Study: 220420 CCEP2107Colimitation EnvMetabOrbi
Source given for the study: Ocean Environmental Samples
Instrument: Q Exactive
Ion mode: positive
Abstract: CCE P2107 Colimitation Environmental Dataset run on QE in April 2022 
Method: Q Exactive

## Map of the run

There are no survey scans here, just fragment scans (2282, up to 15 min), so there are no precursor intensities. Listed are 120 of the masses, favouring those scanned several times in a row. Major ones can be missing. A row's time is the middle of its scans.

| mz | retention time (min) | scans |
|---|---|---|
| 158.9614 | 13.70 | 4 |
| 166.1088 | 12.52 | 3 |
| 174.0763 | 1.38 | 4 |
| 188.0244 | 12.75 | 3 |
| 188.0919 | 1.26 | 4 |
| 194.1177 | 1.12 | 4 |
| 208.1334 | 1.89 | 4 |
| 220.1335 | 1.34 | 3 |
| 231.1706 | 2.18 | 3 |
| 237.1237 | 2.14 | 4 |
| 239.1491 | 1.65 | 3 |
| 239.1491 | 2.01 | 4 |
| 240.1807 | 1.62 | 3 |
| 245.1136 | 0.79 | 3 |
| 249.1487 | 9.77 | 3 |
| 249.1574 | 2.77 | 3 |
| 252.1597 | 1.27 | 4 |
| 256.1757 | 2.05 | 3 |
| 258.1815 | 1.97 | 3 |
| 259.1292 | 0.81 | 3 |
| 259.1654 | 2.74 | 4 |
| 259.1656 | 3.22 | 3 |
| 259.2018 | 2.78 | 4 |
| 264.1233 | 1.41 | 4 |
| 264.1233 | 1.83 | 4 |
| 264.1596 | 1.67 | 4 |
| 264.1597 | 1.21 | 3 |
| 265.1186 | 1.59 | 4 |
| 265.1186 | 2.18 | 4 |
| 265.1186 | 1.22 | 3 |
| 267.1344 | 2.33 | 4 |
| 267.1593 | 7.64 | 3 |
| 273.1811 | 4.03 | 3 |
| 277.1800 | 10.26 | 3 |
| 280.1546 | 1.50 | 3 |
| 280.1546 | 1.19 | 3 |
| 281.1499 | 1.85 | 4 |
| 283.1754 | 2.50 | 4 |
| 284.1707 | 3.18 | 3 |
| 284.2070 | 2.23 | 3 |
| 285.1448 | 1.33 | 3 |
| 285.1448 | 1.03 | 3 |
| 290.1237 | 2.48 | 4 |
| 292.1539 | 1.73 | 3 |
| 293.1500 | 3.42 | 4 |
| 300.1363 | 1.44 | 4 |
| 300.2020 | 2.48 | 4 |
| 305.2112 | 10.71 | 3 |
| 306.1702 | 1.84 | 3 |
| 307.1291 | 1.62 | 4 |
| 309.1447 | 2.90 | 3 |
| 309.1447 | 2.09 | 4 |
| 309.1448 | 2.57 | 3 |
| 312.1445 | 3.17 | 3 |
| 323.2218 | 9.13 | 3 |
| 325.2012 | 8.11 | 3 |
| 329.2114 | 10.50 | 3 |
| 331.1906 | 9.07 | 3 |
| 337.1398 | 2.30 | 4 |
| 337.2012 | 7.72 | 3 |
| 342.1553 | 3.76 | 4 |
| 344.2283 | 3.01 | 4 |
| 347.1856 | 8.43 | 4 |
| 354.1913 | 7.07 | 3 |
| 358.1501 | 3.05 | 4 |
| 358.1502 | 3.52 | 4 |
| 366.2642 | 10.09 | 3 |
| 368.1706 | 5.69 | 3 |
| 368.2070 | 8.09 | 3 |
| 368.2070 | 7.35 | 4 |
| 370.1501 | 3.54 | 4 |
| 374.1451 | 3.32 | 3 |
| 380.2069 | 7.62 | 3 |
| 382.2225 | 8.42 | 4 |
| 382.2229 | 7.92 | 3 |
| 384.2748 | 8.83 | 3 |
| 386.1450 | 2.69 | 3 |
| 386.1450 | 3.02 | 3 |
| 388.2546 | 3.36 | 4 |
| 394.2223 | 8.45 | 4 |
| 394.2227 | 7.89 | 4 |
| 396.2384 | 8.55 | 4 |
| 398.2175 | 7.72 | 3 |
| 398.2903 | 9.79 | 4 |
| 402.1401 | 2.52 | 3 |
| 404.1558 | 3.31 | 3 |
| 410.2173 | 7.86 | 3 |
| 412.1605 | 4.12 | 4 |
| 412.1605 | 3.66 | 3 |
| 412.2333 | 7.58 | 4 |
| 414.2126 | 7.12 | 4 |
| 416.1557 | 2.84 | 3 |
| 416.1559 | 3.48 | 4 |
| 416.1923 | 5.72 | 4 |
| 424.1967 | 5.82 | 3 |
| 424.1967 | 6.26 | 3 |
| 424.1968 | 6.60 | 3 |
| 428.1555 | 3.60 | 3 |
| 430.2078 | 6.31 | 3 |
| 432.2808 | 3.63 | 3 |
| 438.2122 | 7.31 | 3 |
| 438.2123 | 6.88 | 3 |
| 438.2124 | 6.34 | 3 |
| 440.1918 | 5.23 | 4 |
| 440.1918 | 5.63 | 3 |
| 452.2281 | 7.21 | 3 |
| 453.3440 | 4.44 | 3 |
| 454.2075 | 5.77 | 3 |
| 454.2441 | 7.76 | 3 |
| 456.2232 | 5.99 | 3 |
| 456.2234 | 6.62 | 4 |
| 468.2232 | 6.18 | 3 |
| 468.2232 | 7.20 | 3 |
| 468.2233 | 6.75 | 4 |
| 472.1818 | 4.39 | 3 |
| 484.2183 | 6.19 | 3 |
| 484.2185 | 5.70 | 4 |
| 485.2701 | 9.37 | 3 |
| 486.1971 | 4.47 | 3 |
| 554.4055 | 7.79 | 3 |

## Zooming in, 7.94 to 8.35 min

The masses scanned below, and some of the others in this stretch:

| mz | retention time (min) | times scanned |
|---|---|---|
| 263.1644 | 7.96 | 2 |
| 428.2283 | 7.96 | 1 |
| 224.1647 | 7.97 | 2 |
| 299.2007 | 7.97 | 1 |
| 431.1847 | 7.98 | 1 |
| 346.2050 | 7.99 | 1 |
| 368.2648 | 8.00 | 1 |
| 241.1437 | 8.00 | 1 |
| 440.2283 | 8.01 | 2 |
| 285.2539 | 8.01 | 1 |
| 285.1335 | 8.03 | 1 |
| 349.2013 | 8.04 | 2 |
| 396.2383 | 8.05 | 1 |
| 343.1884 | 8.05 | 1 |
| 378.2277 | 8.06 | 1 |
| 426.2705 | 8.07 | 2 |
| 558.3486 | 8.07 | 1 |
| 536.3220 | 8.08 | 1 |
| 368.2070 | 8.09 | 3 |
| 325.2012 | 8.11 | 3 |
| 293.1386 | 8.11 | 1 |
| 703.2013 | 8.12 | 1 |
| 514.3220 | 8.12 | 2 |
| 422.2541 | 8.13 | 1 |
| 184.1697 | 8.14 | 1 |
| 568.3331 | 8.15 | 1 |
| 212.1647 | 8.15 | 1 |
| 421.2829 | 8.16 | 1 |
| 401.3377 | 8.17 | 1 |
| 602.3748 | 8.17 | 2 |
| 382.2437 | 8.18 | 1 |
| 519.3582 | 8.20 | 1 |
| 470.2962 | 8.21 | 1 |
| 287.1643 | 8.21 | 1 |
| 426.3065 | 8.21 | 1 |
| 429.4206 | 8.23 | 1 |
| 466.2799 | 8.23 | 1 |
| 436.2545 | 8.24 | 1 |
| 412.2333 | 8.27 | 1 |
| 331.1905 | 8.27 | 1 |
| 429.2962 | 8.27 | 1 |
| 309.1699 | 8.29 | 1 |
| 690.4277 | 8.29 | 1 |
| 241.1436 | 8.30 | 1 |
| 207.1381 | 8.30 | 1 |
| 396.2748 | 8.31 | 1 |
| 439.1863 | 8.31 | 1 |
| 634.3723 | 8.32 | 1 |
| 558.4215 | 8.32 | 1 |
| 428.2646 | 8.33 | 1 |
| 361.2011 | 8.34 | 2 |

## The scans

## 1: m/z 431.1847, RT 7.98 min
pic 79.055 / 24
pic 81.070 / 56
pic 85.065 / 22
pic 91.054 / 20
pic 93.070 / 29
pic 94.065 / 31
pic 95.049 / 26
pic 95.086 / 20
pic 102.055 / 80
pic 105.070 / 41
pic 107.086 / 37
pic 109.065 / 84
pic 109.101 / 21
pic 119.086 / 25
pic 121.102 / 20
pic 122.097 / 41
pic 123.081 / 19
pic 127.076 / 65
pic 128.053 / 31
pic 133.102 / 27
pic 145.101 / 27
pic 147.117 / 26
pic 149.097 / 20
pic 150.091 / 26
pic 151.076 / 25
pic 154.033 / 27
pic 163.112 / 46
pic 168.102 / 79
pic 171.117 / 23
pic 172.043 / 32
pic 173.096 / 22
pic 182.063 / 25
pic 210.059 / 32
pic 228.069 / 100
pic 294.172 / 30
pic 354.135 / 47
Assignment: Fragment formulas: 228.069 C10H14NO3S+, 168.102 C9H14NO2+, 127.076 C7H11O2+, 109.065 C7H9O+, 102.055 C4H8NO2+, 81.070 C6H9+. Tentative composition C19H31N2O7S+. Estimated probability 0.64.

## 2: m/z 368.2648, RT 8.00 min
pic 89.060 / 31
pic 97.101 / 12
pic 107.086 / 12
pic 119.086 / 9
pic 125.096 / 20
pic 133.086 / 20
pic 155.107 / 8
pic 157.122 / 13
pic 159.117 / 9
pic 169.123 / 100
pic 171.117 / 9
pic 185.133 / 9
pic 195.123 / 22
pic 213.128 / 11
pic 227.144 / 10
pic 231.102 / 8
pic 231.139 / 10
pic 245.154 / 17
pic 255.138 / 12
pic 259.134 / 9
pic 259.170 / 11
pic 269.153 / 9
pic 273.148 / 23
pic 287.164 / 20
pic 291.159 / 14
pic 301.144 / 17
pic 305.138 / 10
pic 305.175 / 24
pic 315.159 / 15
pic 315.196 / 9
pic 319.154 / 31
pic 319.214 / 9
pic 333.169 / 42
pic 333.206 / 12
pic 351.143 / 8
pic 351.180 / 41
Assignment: Fragments: 195.123 C8H19O5+, 169.123 C10H17O2+, 89.060 C4H9O2+. Likely formula C17H34O7 ([M+NH4]+, ion C17H38NO7+).

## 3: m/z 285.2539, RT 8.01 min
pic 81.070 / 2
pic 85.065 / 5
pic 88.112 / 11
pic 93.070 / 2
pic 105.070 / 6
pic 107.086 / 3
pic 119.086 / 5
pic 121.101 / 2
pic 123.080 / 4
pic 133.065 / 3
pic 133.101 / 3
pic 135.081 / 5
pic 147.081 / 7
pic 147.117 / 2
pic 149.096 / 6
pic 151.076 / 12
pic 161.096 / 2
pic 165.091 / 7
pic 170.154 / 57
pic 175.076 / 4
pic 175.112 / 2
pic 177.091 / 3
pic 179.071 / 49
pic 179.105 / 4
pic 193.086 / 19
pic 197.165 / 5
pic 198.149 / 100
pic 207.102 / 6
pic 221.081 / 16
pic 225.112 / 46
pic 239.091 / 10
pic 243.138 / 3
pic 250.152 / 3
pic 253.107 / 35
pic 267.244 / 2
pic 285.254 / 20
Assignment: Likely formula C16H32N2O2 ([M+H]+, ion C16H33N2O2+). Estimated probability 0.87.

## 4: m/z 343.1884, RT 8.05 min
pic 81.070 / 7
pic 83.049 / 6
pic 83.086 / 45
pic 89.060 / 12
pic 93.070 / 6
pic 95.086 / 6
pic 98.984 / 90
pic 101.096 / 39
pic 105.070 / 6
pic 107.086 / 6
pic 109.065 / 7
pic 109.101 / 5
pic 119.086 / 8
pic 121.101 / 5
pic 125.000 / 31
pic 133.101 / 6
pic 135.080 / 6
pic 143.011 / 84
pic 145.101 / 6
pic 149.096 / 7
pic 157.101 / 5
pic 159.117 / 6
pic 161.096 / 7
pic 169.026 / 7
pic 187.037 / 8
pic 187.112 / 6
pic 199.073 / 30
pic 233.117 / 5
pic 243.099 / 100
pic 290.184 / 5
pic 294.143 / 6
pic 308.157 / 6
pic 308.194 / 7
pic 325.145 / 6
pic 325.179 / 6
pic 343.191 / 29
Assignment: Tentatively bis(2-butoxyethyl) 2-hydroxyethyl phosphate, CCCCOCCOP(=O)(OCCO)OCCOCCCC (C14H31O7P, [M+H]+). Estimated probability 0.60. Likely class: Organic phosphoric acids and derivatives.
Ranked candidates for C14H31O7P [M+H]+:
bis(2-butoxyethyl) 2-hydroxyethyl phosphate, CCCCOCCOP(=O)(OCCO)OCCOCCCC (0.60)
CCCCOCCOCCOP(=O)(O)OCCOCCCC (in silico) (0.05)
something else (0.35)

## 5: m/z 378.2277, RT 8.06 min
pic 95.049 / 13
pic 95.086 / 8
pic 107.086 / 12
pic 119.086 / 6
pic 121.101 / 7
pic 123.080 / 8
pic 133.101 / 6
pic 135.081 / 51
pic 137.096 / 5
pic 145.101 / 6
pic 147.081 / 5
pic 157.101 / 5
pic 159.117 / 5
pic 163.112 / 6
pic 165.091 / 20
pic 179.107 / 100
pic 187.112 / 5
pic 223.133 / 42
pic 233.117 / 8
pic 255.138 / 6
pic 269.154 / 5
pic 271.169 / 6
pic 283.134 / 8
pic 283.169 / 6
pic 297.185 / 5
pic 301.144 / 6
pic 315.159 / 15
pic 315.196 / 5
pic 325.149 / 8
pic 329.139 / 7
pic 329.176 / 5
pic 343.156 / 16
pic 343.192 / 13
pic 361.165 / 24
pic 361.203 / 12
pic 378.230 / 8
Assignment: Assigned product ions: 343.192 C21H27O4+, 315.159 C19H23O4+, 223.133 C13H19O3+, 179.107 C11H15O2+, 165.091 C10H13O2+, 135.081 C9H11O+. [M+NH4]+ of C21H28O5; a weak lead is CC(C)(c1ccc(OCCO)cc1)c1ccc(OCCOCCO)cc1 or something close to it. Estimated probability 0.51. Likely class: Benzene and substituted derivatives.
Ranked candidates for C21H28O5 [M+NH4]+:
CC(C)(c1ccc(OCCO)cc1)c1ccc(OCCOCCO)cc1 (0.24)
something else (0.76)

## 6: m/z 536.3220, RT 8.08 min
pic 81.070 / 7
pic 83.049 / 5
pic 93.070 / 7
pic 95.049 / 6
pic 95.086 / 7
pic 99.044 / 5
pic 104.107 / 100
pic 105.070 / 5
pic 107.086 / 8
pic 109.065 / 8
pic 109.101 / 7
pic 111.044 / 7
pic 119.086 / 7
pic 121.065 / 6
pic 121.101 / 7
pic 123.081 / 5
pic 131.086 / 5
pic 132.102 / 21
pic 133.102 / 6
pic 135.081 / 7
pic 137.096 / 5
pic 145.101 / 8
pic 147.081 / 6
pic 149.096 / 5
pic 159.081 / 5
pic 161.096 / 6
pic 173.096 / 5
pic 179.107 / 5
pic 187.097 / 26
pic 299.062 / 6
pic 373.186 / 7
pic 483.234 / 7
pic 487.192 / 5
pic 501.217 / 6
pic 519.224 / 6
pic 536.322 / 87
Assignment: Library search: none. Ranked ion formulas (unconfirmed): C29H46NO8+, score 0.80. Assuming C29H46NO8+: fragments: 187.097 C9H15O4+, 145.101 C11H13+, 109.065 C7H9O+, 107.086 C8H11+.

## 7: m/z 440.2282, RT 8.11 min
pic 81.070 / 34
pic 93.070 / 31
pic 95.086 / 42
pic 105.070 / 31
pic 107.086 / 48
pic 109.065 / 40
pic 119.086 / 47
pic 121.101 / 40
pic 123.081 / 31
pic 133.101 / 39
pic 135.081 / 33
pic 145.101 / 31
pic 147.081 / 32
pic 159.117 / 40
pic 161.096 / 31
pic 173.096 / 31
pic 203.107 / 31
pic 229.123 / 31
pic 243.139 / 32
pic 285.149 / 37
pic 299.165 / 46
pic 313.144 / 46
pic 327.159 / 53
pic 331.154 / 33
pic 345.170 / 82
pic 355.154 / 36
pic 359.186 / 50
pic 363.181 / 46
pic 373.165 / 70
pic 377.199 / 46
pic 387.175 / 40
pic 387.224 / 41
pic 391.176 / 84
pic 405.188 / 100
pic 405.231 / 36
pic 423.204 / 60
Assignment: Likely formula C22H30O8 ([M+NH4]+, ion C22H34NO8+). Estimated probability 0.98.

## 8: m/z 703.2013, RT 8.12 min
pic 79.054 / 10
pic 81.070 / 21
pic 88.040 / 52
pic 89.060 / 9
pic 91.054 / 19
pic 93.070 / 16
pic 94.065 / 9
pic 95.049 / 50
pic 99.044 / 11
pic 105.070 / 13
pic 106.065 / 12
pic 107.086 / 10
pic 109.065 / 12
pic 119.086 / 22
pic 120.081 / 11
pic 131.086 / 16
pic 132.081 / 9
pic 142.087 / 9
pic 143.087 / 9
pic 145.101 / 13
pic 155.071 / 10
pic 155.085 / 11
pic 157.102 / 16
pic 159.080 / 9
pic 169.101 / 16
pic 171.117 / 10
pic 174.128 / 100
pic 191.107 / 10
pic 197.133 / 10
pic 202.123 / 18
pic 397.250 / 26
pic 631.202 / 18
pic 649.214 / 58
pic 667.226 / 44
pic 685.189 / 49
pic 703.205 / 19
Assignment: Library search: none. Formula: undetermined. Mass differences fit HCl to 667.226. By mass alone: 174.128 C12H16N+, 119.086 C9H11+, 95.049 C6H7O+, 88.040 C3H6NO2+, 81.070 C6H9+.

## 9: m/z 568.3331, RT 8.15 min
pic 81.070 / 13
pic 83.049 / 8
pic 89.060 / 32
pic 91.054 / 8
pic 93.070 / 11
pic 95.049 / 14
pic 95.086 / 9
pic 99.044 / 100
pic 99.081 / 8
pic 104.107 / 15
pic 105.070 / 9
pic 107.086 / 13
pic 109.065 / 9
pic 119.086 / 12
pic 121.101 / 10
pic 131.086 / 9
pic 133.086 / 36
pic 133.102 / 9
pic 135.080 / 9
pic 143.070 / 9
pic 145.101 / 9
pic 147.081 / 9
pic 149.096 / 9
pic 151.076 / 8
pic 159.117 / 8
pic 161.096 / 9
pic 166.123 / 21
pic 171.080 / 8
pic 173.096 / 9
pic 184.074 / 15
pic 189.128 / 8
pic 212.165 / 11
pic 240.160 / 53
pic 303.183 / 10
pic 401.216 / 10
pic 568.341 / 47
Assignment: Peaks explained: 240.160 C13H22NO3+, 166.123 C10H16NO+, 104.107 C5H14NO+, 99.044 C5H7O2+, 95.049 C6H7O+, 89.060 C4H9O2+. Tentative composition C26H50NO12+. Estimated probability 0.56.

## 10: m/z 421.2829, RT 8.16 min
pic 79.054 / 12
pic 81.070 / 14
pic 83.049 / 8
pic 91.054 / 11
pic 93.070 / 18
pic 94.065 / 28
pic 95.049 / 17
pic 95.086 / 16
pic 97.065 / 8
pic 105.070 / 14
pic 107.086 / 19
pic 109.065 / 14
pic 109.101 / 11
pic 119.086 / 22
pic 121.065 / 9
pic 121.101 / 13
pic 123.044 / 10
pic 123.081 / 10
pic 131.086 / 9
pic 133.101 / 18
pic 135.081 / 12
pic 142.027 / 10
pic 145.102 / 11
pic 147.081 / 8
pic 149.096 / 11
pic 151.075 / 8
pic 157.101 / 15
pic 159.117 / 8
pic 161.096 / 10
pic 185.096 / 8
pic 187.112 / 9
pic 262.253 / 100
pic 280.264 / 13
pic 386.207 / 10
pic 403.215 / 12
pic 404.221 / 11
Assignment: Tentative composition C20H42N2O5P+. A better scan would help confirm this. Estimated probability 0.69.

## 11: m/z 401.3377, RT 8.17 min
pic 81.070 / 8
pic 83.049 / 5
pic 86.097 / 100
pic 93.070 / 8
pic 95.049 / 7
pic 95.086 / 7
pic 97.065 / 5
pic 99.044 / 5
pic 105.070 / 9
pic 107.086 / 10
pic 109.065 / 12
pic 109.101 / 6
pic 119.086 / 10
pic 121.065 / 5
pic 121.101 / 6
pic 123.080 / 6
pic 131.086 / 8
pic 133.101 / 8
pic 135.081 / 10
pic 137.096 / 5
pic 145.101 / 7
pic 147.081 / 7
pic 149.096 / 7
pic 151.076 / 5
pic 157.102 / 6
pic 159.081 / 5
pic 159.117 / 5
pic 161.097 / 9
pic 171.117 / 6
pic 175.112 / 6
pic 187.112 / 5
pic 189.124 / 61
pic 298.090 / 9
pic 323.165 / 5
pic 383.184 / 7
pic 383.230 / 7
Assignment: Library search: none. Ranked ion formulas (unconfirmed): C22H45N2O4+, score 0.68. Top candidate: [M+H]+ of C22H44N2O4. By mass alone: 135.081 C9H11O+, 119.086 C9H11+, 109.065 C7H9O+, 107.086 C8H11+, 86.097 C5H12N+.

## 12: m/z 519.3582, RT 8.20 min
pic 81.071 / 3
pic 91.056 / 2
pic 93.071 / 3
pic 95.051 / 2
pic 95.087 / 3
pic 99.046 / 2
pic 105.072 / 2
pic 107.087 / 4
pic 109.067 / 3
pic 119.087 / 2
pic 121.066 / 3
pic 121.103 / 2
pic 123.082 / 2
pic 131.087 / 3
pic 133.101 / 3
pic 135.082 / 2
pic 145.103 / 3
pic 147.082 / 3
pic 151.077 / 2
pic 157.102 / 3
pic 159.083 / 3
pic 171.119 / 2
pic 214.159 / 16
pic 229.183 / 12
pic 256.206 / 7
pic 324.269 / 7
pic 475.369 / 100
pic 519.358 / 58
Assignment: Fragments: 475.369 C32H47N2O+, 324.269 C23H34N+, 256.206 C18H26N+, 214.159 C15H20N+. Tentative composition C33H47N2O3+. Estimated probability 0.86.

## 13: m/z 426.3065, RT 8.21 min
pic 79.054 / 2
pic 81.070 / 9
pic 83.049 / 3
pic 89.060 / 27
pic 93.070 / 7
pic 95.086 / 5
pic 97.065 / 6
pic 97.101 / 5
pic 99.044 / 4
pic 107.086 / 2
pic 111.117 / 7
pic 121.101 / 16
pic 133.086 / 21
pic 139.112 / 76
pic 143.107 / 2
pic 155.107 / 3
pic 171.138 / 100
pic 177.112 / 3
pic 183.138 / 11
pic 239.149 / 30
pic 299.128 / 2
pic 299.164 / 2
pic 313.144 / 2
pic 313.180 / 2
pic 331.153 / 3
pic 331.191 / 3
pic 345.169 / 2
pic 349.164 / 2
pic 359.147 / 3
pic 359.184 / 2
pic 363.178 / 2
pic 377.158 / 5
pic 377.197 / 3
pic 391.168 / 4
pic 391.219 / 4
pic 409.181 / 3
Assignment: Assigned ions: 239.149 C10H23O6+, 171.138 C10H19O2+, 139.112 C9H15O+. Likely formula C20H40O8 ([M+NH4]+, ion C20H44NO8+). Estimated probability 0.90.

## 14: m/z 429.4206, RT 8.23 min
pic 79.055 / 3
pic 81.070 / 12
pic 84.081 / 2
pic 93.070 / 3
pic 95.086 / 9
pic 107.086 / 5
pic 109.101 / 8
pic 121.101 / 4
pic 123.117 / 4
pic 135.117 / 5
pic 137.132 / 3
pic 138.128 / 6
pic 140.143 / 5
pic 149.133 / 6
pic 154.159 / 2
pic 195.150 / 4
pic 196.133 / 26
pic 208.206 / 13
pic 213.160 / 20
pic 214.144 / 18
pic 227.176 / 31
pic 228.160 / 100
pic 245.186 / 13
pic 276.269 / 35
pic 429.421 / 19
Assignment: Fragment formulas: 276.269 C19H34N+, 208.206 C14H26N+. Tentative composition C29H53N2+. Much of the strong signal is not assigned to this ion.

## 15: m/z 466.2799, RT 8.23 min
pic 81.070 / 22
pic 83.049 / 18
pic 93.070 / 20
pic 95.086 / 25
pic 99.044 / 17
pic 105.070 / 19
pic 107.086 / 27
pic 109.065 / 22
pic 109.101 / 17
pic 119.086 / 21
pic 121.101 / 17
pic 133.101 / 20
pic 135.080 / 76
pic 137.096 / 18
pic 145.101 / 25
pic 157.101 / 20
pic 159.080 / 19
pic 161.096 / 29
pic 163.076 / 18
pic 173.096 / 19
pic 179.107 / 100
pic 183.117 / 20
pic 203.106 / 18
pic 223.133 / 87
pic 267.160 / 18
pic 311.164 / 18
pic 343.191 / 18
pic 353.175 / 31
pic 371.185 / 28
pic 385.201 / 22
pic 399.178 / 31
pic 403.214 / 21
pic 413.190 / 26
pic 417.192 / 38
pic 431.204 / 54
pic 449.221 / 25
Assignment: Fragment formulas: 371.185 C22H27O5+, 353.175 C22H25O4+, 223.133 C13H19O3+, 179.107 C11H15O2+, 161.096 C11H13O+, 135.080 C9H11O+. Likely formula C25H36O7 ([M+NH4]+, ion C25H40NO7+). Estimated probability 0.83.

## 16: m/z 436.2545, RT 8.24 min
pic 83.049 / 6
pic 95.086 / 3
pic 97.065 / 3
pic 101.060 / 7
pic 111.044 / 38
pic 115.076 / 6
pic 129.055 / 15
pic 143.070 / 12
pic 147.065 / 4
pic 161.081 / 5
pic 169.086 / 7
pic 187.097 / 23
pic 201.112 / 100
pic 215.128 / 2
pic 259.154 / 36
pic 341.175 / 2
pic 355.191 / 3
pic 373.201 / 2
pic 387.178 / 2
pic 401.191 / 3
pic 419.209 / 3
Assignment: Fragments: 259.154 C13H23O5+, 201.112 C10H17O4+, 111.044 C6H7O2+. [M+NH4]+ of C20H34O9; probably (AA-BD)2 linear, O=C(O)CCCCC(=O)OCCCCOC(=O)CCCCC(=O)OCCCCO or a near isomer. Estimated probability 0.87.

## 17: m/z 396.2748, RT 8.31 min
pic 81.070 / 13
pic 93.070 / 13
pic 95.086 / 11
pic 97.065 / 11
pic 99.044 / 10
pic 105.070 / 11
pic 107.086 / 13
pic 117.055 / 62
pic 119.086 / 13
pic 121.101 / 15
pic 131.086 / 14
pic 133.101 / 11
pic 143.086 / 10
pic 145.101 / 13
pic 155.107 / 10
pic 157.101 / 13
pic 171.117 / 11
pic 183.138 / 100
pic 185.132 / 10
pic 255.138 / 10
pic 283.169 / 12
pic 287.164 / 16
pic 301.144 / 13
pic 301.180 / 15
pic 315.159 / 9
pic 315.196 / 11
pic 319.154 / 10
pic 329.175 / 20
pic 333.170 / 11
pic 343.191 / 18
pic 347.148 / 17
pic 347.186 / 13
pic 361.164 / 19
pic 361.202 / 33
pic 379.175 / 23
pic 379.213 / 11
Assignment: Fragments: 301.180 C19H25O3+, 183.138 C11H19O2+, 145.101 C11H13+, 131.086 C10H11+, 121.101 C9H13+, 117.055 C5H9O3+. Likely formula C22H34O5 ([M+NH4]+, ion C22H38NO5+). Estimated probability 0.81.

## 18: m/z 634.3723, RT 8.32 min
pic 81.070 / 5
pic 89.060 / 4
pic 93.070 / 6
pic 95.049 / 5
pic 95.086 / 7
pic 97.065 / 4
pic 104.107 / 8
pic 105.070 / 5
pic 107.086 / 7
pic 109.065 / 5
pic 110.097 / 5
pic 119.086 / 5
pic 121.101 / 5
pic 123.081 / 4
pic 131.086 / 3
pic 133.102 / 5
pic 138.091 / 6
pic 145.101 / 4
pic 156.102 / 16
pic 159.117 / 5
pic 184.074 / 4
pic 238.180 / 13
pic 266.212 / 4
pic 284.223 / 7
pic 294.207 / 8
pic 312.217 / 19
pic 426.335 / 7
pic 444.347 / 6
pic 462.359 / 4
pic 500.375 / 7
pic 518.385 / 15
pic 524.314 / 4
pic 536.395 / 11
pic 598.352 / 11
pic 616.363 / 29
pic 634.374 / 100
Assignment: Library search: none. Ranked ion formulas (unconfirmed): C36H53NNaO7+, score 0.53; C33H57KNO8+, score 0.47. Top candidate: [M+Na]+ of C36H53NO7. Assuming C36H53NNaO7+: assigned product ions: 616.363 C36H51NNaO6+, 312.217 C17H30NO4+, 294.207 C17H28NO3+, 238.180 C14H24NO2+, 156.102 C8H14NO2+, 104.107 C5H14NO+. Mass differences fit H2O to 616.363, 2 H2O to 598.352.

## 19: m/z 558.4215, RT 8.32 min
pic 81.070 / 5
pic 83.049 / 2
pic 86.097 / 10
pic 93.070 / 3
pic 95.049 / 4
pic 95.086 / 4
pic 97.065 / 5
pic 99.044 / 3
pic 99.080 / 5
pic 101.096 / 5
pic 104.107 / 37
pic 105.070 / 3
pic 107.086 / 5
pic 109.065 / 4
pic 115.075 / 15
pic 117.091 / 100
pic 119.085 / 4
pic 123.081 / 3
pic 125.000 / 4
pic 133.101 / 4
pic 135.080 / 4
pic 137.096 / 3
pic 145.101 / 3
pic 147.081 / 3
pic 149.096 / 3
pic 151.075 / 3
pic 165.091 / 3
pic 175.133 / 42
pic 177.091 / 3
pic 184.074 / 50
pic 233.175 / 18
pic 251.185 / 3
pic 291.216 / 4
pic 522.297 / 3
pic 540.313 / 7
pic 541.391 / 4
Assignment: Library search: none. Formula: undetermined. By mass alone: 117.091 C6H13O2+, 115.075 C6H11O2+, 104.107 C5H14NO+, 86.097 C5H12N+, 81.070 C6H9+.

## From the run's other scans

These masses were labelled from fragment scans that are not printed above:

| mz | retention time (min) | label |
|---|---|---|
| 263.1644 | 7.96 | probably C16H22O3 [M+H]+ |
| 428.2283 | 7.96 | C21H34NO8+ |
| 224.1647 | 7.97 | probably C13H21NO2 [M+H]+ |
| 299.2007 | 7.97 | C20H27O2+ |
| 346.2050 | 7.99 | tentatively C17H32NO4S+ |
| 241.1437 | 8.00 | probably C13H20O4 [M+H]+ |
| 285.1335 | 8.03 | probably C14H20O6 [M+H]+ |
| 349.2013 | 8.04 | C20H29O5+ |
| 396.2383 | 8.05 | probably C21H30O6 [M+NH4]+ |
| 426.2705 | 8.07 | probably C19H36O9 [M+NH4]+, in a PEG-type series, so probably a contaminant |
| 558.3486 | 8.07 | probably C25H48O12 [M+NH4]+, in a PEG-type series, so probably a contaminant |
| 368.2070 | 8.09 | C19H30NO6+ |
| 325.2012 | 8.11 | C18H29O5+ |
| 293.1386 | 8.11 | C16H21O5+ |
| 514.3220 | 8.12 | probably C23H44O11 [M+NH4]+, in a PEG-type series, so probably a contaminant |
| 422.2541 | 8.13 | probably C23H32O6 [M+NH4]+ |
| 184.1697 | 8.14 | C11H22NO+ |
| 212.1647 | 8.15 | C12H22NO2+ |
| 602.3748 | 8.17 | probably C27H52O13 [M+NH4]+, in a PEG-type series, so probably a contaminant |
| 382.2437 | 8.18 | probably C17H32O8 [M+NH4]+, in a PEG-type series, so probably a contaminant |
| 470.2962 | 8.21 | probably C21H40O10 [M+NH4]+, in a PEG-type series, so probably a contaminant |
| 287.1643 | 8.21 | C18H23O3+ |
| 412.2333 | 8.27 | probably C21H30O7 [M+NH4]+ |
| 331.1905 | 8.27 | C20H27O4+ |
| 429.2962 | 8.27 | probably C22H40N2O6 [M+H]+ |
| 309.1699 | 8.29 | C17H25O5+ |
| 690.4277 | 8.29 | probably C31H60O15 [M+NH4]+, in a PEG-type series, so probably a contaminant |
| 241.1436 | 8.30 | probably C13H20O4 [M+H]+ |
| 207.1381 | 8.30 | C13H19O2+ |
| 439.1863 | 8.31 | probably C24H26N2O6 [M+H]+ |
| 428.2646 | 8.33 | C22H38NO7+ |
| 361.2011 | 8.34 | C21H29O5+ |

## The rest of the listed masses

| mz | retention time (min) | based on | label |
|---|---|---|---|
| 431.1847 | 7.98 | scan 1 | tentatively C19H31N2O7S+ |
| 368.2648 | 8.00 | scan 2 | probably C17H34O7 [M+NH4]+, in a PEG-type series, so probably a contaminant |
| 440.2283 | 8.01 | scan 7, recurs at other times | probably C22H30O8 [M+NH4]+ (perhaps background, or a peak's tail) |
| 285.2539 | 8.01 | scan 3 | probably C16H32N2O2 [M+H]+ |
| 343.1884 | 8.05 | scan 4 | tentatively bis(2-butoxyethyl) 2-hydroxyethyl phosphate, C14H31O7P [M+H]+, usually a lab contaminant |
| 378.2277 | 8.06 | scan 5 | tentatively CC(C)(c1ccc(OCCO)cc1)c1ccc(OCCOCCO)cc1 or an isomer, C21H28O5 [M+NH4]+, usually a lab contaminant |
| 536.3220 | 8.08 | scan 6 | unknown |
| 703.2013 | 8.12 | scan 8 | unknown |
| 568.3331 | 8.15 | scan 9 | tentatively C26H50NO12+ |
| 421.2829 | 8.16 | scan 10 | tentatively C20H42N2O5P+ |
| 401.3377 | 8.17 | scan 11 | unknown |
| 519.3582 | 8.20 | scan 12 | tentatively C33H47N2O3+ |
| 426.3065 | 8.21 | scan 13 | probably C20H40O8 [M+NH4]+ |
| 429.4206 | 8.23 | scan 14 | tentatively C29H53N2+ (the spectrum may be mixed) |
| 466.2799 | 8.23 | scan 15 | probably C25H36O7 [M+NH4]+ |
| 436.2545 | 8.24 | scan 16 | likely (AA-BD)2 linear or an isomer, C20H34O9 [M+NH4]+, usually a lab contaminant |
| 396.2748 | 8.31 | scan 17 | probably C22H34O5 [M+NH4]+ |
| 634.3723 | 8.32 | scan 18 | unknown |
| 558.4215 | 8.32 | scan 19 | unknown |